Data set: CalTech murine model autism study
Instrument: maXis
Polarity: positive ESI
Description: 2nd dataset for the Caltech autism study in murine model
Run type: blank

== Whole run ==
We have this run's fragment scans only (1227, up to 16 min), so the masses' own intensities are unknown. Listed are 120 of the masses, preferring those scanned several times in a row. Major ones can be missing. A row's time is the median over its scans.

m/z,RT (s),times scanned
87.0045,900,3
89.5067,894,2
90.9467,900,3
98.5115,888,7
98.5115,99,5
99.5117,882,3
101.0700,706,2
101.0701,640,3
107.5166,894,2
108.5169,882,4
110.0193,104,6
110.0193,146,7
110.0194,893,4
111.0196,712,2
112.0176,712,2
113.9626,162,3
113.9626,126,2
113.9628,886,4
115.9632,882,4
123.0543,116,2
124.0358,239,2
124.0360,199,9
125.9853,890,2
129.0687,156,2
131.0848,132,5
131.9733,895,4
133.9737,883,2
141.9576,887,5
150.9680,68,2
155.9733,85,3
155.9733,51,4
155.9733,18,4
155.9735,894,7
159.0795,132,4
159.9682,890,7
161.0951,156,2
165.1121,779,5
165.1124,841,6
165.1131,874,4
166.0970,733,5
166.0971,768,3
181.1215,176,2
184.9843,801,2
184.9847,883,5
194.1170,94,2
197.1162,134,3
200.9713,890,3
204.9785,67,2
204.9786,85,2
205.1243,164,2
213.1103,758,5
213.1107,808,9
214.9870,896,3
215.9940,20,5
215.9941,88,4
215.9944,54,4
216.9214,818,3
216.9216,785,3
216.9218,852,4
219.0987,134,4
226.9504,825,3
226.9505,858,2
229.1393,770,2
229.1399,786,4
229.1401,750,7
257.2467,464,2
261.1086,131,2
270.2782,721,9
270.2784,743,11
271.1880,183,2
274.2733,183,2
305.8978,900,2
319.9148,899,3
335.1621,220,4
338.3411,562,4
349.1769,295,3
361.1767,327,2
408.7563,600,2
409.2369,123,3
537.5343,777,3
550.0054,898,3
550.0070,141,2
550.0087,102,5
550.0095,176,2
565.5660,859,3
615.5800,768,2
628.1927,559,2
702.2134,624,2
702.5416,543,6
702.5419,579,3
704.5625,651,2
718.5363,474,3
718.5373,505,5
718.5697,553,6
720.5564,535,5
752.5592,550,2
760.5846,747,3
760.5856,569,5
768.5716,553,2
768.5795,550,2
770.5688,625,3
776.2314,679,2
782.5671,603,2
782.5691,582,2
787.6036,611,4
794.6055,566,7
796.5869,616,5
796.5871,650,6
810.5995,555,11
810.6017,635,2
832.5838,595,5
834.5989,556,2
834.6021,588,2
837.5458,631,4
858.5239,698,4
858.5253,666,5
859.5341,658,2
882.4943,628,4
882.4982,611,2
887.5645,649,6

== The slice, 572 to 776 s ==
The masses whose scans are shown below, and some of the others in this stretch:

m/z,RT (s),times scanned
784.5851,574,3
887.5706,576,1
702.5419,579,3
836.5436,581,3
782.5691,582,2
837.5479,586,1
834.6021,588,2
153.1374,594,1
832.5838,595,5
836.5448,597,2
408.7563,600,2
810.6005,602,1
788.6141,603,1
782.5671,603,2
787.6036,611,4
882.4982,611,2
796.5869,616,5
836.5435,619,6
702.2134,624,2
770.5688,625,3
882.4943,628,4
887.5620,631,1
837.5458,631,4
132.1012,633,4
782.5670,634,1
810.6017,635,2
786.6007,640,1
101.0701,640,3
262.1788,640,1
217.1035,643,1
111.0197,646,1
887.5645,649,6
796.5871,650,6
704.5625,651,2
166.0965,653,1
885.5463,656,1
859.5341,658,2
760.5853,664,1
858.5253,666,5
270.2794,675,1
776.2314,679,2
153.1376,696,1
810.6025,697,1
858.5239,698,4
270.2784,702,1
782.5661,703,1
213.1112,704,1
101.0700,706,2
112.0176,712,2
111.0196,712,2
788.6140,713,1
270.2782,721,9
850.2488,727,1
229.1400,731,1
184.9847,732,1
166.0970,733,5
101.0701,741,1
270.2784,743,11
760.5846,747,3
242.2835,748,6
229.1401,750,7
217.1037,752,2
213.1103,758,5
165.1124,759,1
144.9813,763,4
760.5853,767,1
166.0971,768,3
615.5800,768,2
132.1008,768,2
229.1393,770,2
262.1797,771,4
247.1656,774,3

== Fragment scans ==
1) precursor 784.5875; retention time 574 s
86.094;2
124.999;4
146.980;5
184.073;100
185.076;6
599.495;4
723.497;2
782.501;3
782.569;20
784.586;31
Ion C44H83NO8P+, likely [M+H]+ of C44H82NO8P; structure open. Class: Glycerophospholipids.
Peak assignments:
124.999 C2H6O4P+
184.073 C5H15NO4P+
784.586 C44H83NO8P+ precursor

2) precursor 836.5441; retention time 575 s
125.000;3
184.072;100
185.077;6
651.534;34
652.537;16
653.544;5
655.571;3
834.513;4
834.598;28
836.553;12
Level 3: PS 40:6 | C46H78NO10P | [M+H]+. Only the total of carbons and double bonds is known.

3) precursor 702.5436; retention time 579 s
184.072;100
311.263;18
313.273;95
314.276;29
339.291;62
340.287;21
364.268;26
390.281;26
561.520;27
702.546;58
Ion formula C39H77NO7P+; adduct and structure open. Class: Glycerophospholipids.
Peak assignments:
184.072 C5H15NO4P+
313.273 C19H37O3+
340.287 C20H38NO3+
561.520 C37H69O3+ (loss of C2H8NO4P)
702.546 C39H77NO7P+ precursor

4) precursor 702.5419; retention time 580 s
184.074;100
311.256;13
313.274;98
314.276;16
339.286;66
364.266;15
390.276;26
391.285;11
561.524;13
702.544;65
Ion formula C39H77NO7P+; adduct and structure open. Class: Glycerophospholipids.
Peak assignments:
311.256 C19H35O3+
313.274 C19H37O3+
339.286 C21H39O3+
390.276 C20H41NO4P+
561.524 C37H69O3+ (loss of C2H8NO4P)
702.544 C39H77NO7P+ precursor

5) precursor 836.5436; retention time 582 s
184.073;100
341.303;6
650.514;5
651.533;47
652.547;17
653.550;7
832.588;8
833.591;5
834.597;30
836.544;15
Ion C46H79NO10P+, likely [M+H]+ of C46H78NO10P; structure open. Class: Glycerophospholipids.
Peak assignments:
184.073 C5H15NO4P+
341.303 C21H41O3+
836.544 C46H79NO10P+ precursor

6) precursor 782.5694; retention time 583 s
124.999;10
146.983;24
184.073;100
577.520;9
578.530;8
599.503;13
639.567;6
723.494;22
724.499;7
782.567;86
Ion formula C42H82NNaO8P+; adduct and structure open. Class: Glycerophospholipids.
Peak assignments:
146.983 C4H4O4P+
639.567 C41H76NaO3+ (loss of CH6NO5P)
723.494 C39H73NaO8P+ (loss of C3H9N)
782.567 C42H82NNaO8P+ precursor

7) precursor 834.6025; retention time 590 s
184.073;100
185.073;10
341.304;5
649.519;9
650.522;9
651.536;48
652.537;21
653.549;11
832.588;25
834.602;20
[M+H]+ of PC 40:6, C48H84NO8P.
Peak assignments:
184.073 C5H15NO4P+
341.304 C21H41O3+
650.522 C39H73NO4P+ (loss of C9H12O4)
834.602 C48H85NO8P+ precursor

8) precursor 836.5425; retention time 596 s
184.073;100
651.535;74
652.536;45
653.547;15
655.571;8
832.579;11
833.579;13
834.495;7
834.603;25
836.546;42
Ion C46H79NO10P+, likely [M+H]+ of C46H78NO10P; structure open. Class: Glycerophospholipids.
Peak assignments:
184.073 C5H15NO4P+
653.547 C43H73O4+ (loss of C3H6NO6P)
836.546 C46H79NO10P+ precursor

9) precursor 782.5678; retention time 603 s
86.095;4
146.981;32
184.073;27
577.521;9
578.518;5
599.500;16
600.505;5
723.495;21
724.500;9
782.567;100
Ion C42H82NNaO8P+, likely [M+Na]+ of C42H82NO8P; structure open. Class: Glycerophospholipids.
Peak assignments:
86.095 C5H12N+
146.981 C2H5NaO4P+
723.495 C39H73NaO8P+ (loss of C3H9N)
782.567 C42H82NNaO8P+ precursor

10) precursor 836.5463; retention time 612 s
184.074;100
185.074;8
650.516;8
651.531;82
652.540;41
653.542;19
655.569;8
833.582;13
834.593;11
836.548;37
Ion C46H79NO10P+, likely [M+H]+ of C46H78NO10P; structure open. Class: Glycerophospholipids.
Peak assignments:
184.074 C5H15NO4P+
655.569 C43H75O4+ (loss of C3H4NO6P)
836.548 C46H79NO10P+ precursor

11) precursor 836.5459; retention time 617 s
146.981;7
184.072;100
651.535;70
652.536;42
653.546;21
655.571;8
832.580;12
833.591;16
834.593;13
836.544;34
Ion C46H79NO10P+, likely [M+H]+ of C46H78NO10P; structure open. Class: Glycerophospholipids.
Peak assignments:
184.072 C5H15NO4P+
836.544 C46H79NO10P+ precursor

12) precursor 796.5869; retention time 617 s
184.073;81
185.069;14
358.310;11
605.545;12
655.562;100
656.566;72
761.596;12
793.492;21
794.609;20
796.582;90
Ion formula C45H83NO8P+; adduct and structure open. Class: Glycerophospholipids.
Peak assignments:
184.073 C5H15NO4P+
358.310 C24H40NO+
655.562 C43H75O4+ (loss of C2H8NO4P)
796.582 C45H83NO8P+ precursor

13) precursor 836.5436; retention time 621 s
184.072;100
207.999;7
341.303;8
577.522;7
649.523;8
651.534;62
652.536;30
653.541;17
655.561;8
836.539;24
Ion C46H79NO10P+, likely [M+H]+ of C46H78NO10P; structure open.
Peak assignments:
184.072 C5H15NO4P+
207.999 C5H7NO6P+
341.303 C21H41O3+
836.539 C46H79NO10P+ precursor

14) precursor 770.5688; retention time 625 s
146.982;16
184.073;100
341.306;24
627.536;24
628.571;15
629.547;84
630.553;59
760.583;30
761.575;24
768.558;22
Ion formula C43H81NO8P+; adduct and structure open. Class: Glycerophospholipids.
Peak assignments:
184.073 C5H15NO4P+
341.306 C21H41O3+
627.536 C41H71O4+
629.547 C41H73O4+ (loss of C2H8NO4P)
630.553 C37H77NO4P+ (loss of C6H4O4)

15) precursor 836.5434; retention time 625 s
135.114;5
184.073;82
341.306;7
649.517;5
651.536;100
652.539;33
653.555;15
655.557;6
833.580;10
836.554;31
Ion C46H79NO10P+, likely [M+H]+ of C46H78NO10P; structure open. Class: Glycerophospholipids.
Peak assignments:
184.073 C5H15NO4P+
341.306 C21H41O3+

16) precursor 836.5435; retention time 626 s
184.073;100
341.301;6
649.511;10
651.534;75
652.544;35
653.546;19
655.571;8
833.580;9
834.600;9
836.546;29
Ion C46H79NO10P+, likely [M+H]+ of C46H78NO10P; structure open. Class: Glycerophospholipids.
Peak assignments:
184.073 C5H15NO4P+
652.544 C39H75NO4P+ (loss of C7H4O6)
836.546 C46H79NO10P+ precursor

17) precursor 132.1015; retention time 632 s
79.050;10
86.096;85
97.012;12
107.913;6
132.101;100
Ion C6H14NO2+, likely [M+H]+ of C6H13NO2; structure open. Class: Carboxylic acids and derivatives.
Peak assignments:
86.096 C5H12N+ (loss of CH2O2)
132.101 C6H14NO2+ precursor
Possible structures for C6H13NO2 [M+H]+ (probability):
Leucine, CC(C)CC(N)C(=O)O: 26%
not listed: 74%

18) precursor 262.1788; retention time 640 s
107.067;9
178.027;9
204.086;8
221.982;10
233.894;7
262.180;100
Best ion formula, uncertain: C16H24NO2+. A better scan would help confirm this.

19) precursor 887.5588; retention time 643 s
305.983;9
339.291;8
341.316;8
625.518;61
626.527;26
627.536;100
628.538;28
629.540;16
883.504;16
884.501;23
A weak lead: PI 38:4, C47H83O13P, [M+H]+.
Peak assignments:
339.291 C21H39O3+
627.536 C41H71O4+

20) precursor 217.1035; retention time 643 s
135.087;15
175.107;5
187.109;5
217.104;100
Likely inorganic or metal-containing ion. A better scan would help confirm this.

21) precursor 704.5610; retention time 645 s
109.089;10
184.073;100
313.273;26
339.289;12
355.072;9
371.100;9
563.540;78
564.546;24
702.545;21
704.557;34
Best ion formula, uncertain: C39H79NO7P+.
Peak assignments:
184.073 C5H15NO4P+
313.273 C19H37O3+
339.289 C21H39O3+
563.540 C37H71O3+ (loss of C2H8NO4P)
704.557 C39H79NO7P+ precursor

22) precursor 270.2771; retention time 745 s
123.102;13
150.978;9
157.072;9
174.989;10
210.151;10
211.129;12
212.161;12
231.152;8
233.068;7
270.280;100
Best ion formula, uncertain: C17H36NO+. A better scan would help confirm this.

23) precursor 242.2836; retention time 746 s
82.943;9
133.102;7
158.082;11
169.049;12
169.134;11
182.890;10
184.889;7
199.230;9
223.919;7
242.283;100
Best ion formula, uncertain: C16H36N+.

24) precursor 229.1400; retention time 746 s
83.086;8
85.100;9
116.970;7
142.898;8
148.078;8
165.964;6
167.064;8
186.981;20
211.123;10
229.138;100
Not annotated.

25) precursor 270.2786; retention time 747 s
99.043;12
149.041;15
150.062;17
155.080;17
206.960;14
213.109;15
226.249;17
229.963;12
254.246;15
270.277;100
Best ion formula, uncertain: C17H36NO+. A better scan would help confirm this.

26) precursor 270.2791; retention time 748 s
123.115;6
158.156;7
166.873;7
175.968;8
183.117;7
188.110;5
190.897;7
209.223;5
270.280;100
Best ion formula, uncertain: C17H36NO+.

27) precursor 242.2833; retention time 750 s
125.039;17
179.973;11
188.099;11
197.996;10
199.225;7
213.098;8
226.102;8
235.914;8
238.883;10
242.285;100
Best ion formula, uncertain: C16H36N+.

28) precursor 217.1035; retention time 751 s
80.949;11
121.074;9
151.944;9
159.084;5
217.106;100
Likely inorganic or metal-containing ion. A better scan would help confirm this.

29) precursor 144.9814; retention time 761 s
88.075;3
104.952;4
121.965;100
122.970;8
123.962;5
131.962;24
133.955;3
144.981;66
Likely inorganic or metal-containing ion.

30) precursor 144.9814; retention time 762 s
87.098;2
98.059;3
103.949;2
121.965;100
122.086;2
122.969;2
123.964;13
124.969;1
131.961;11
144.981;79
Likely inorganic or metal-containing ion.

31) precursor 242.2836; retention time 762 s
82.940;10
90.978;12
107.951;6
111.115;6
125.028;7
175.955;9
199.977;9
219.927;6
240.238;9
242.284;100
Best ion formula, uncertain: C16H36N+.

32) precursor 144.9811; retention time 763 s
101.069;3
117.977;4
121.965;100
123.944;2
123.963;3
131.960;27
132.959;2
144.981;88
Likely inorganic or metal-containing ion.

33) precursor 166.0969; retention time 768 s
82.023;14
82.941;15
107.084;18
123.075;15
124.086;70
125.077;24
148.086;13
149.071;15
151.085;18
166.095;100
Mass differences fit NH3 to 149.071, H2O to 148.086, C2H2O to 124.086.

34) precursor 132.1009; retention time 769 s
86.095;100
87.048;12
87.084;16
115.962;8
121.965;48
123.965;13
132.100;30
[M+H]+ of C6H13NO2; a weak lead is Leucine, CC(C)CC(N)C(=O)O or something close to it. Class: Carboxylic acids and derivatives. A better scan would help confirm this.
Peak assignments:
86.095 C5H12N+ (loss of CH2O2)
132.100 C6H14NO2+ precursor

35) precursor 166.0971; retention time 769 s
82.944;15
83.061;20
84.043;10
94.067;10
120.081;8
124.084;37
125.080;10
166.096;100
Best ion formula, uncertain: C8H12N3O+. A better scan would help confirm this.

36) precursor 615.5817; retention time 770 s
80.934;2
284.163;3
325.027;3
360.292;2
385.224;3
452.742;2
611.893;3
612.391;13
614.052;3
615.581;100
Best ion formula, uncertain: C38H76N2NaO2+. Another ion of the same compound would help confirm this.

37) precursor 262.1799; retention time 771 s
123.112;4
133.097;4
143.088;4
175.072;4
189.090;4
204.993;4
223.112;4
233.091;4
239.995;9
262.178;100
Best ion formula, uncertain: C16H24NO2+. A better scan would help confirm this.

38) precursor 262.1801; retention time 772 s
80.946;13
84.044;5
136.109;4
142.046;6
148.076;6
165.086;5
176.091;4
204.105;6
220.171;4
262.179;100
Ion formula C16H24NO2+; adduct and structure open. A better scan would help confirm this.

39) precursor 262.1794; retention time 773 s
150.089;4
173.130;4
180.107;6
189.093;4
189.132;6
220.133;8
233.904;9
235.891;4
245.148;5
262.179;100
Best ion formula, uncertain: C16H24NO2+. A better scan would help confirm this.

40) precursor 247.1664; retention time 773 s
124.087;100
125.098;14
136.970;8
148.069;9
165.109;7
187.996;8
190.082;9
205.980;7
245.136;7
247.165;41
Best ion formula, uncertain: C12H19N6+.
Peak assignments:
124.087 C6H10N3+ (loss of C6H9N3)
247.165 C12H19N6+ precursor

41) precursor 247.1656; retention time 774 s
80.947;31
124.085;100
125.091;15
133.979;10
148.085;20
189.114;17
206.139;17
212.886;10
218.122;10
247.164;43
Best ion formula, uncertain: C12H19N6+. A better scan would help confirm this. Much of the strong signal is not assigned to this ion.

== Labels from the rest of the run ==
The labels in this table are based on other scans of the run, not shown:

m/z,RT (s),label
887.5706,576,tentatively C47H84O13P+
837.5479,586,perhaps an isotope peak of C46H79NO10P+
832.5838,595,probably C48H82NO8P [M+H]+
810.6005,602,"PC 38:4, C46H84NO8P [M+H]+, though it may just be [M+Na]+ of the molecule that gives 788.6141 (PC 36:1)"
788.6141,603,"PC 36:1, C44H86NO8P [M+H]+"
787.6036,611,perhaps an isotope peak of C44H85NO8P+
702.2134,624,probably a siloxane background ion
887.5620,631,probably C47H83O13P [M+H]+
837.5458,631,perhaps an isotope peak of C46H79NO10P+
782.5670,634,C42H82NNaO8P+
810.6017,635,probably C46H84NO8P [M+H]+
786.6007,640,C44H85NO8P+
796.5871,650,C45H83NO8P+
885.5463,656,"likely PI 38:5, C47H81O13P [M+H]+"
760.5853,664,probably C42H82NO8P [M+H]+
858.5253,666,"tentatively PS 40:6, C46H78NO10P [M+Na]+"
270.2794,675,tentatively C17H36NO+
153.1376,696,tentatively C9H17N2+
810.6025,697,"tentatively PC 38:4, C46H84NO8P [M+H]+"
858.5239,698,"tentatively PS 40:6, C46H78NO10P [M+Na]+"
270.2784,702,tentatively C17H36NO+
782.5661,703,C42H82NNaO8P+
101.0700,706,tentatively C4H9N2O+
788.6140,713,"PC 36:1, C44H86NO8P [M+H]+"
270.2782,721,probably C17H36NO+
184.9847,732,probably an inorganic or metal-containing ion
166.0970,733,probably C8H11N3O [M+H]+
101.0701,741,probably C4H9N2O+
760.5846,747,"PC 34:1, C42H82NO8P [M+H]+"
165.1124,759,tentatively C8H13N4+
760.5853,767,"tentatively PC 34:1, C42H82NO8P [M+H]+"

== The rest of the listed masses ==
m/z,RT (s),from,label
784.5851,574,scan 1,probably C44H82NO8P [M+H]+
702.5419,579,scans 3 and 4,C39H77NO7P+
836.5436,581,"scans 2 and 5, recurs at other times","PS 40:6, C46H78NO10P [M+H]+ (perhaps background, or a peak's tail)"
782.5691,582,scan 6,C42H82NNaO8P+
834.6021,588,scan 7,"PC 40:6, C48H84NO8P [M+H]+"
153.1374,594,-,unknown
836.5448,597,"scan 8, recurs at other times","probably C46H78NO10P [M+H]+ (perhaps background, or a peak's tail)"
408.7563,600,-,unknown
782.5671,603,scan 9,probably C42H82NO8P [M+Na]+
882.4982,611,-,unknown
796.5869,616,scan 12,C45H83NO8P+
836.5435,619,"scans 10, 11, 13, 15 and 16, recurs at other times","probably C46H78NO10P [M+H]+ (perhaps background, or a peak's tail)"
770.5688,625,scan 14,C43H81NO8P+
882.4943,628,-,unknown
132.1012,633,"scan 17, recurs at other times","probably C6H13NO2 [M+H]+ (perhaps background, or a peak's tail)"
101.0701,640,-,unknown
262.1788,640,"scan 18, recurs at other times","tentatively C16H24NO2+ (perhaps background, or a peak's tail)"
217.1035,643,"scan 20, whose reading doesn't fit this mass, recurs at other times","unknown (perhaps background, or a peak's tail)"
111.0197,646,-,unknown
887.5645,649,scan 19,"tentatively PI 38:4, C47H83O13P [M+H]+"
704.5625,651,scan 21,tentatively C39H79NO7P+
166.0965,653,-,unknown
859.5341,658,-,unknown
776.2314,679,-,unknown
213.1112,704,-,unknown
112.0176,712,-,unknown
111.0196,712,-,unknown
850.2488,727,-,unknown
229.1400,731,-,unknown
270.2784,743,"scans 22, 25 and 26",tentatively C17H36NO+
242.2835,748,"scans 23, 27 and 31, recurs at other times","tentatively C16H36N+ (perhaps background, or a peak's tail)"
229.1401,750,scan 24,unknown
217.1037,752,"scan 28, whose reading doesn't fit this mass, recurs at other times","unknown (perhaps background, or a peak's tail)"
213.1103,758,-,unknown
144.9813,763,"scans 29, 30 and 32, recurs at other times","probably an inorganic or metal-containing ion (perhaps background, or a peak's tail)"
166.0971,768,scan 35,tentatively C8H12N3O+
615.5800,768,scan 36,tentatively C38H76N2NaO2+
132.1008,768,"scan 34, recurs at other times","tentatively Leucine or an isomer, C6H13NO2 [M+H]+ (perhaps background, or a peak's tail)"
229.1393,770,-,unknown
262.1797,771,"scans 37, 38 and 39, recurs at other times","tentatively C16H24NO2+ (perhaps background, or a peak's tail)"
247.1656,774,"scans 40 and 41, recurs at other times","tentatively C12H19N6+ (perhaps background, or a peak's tail)"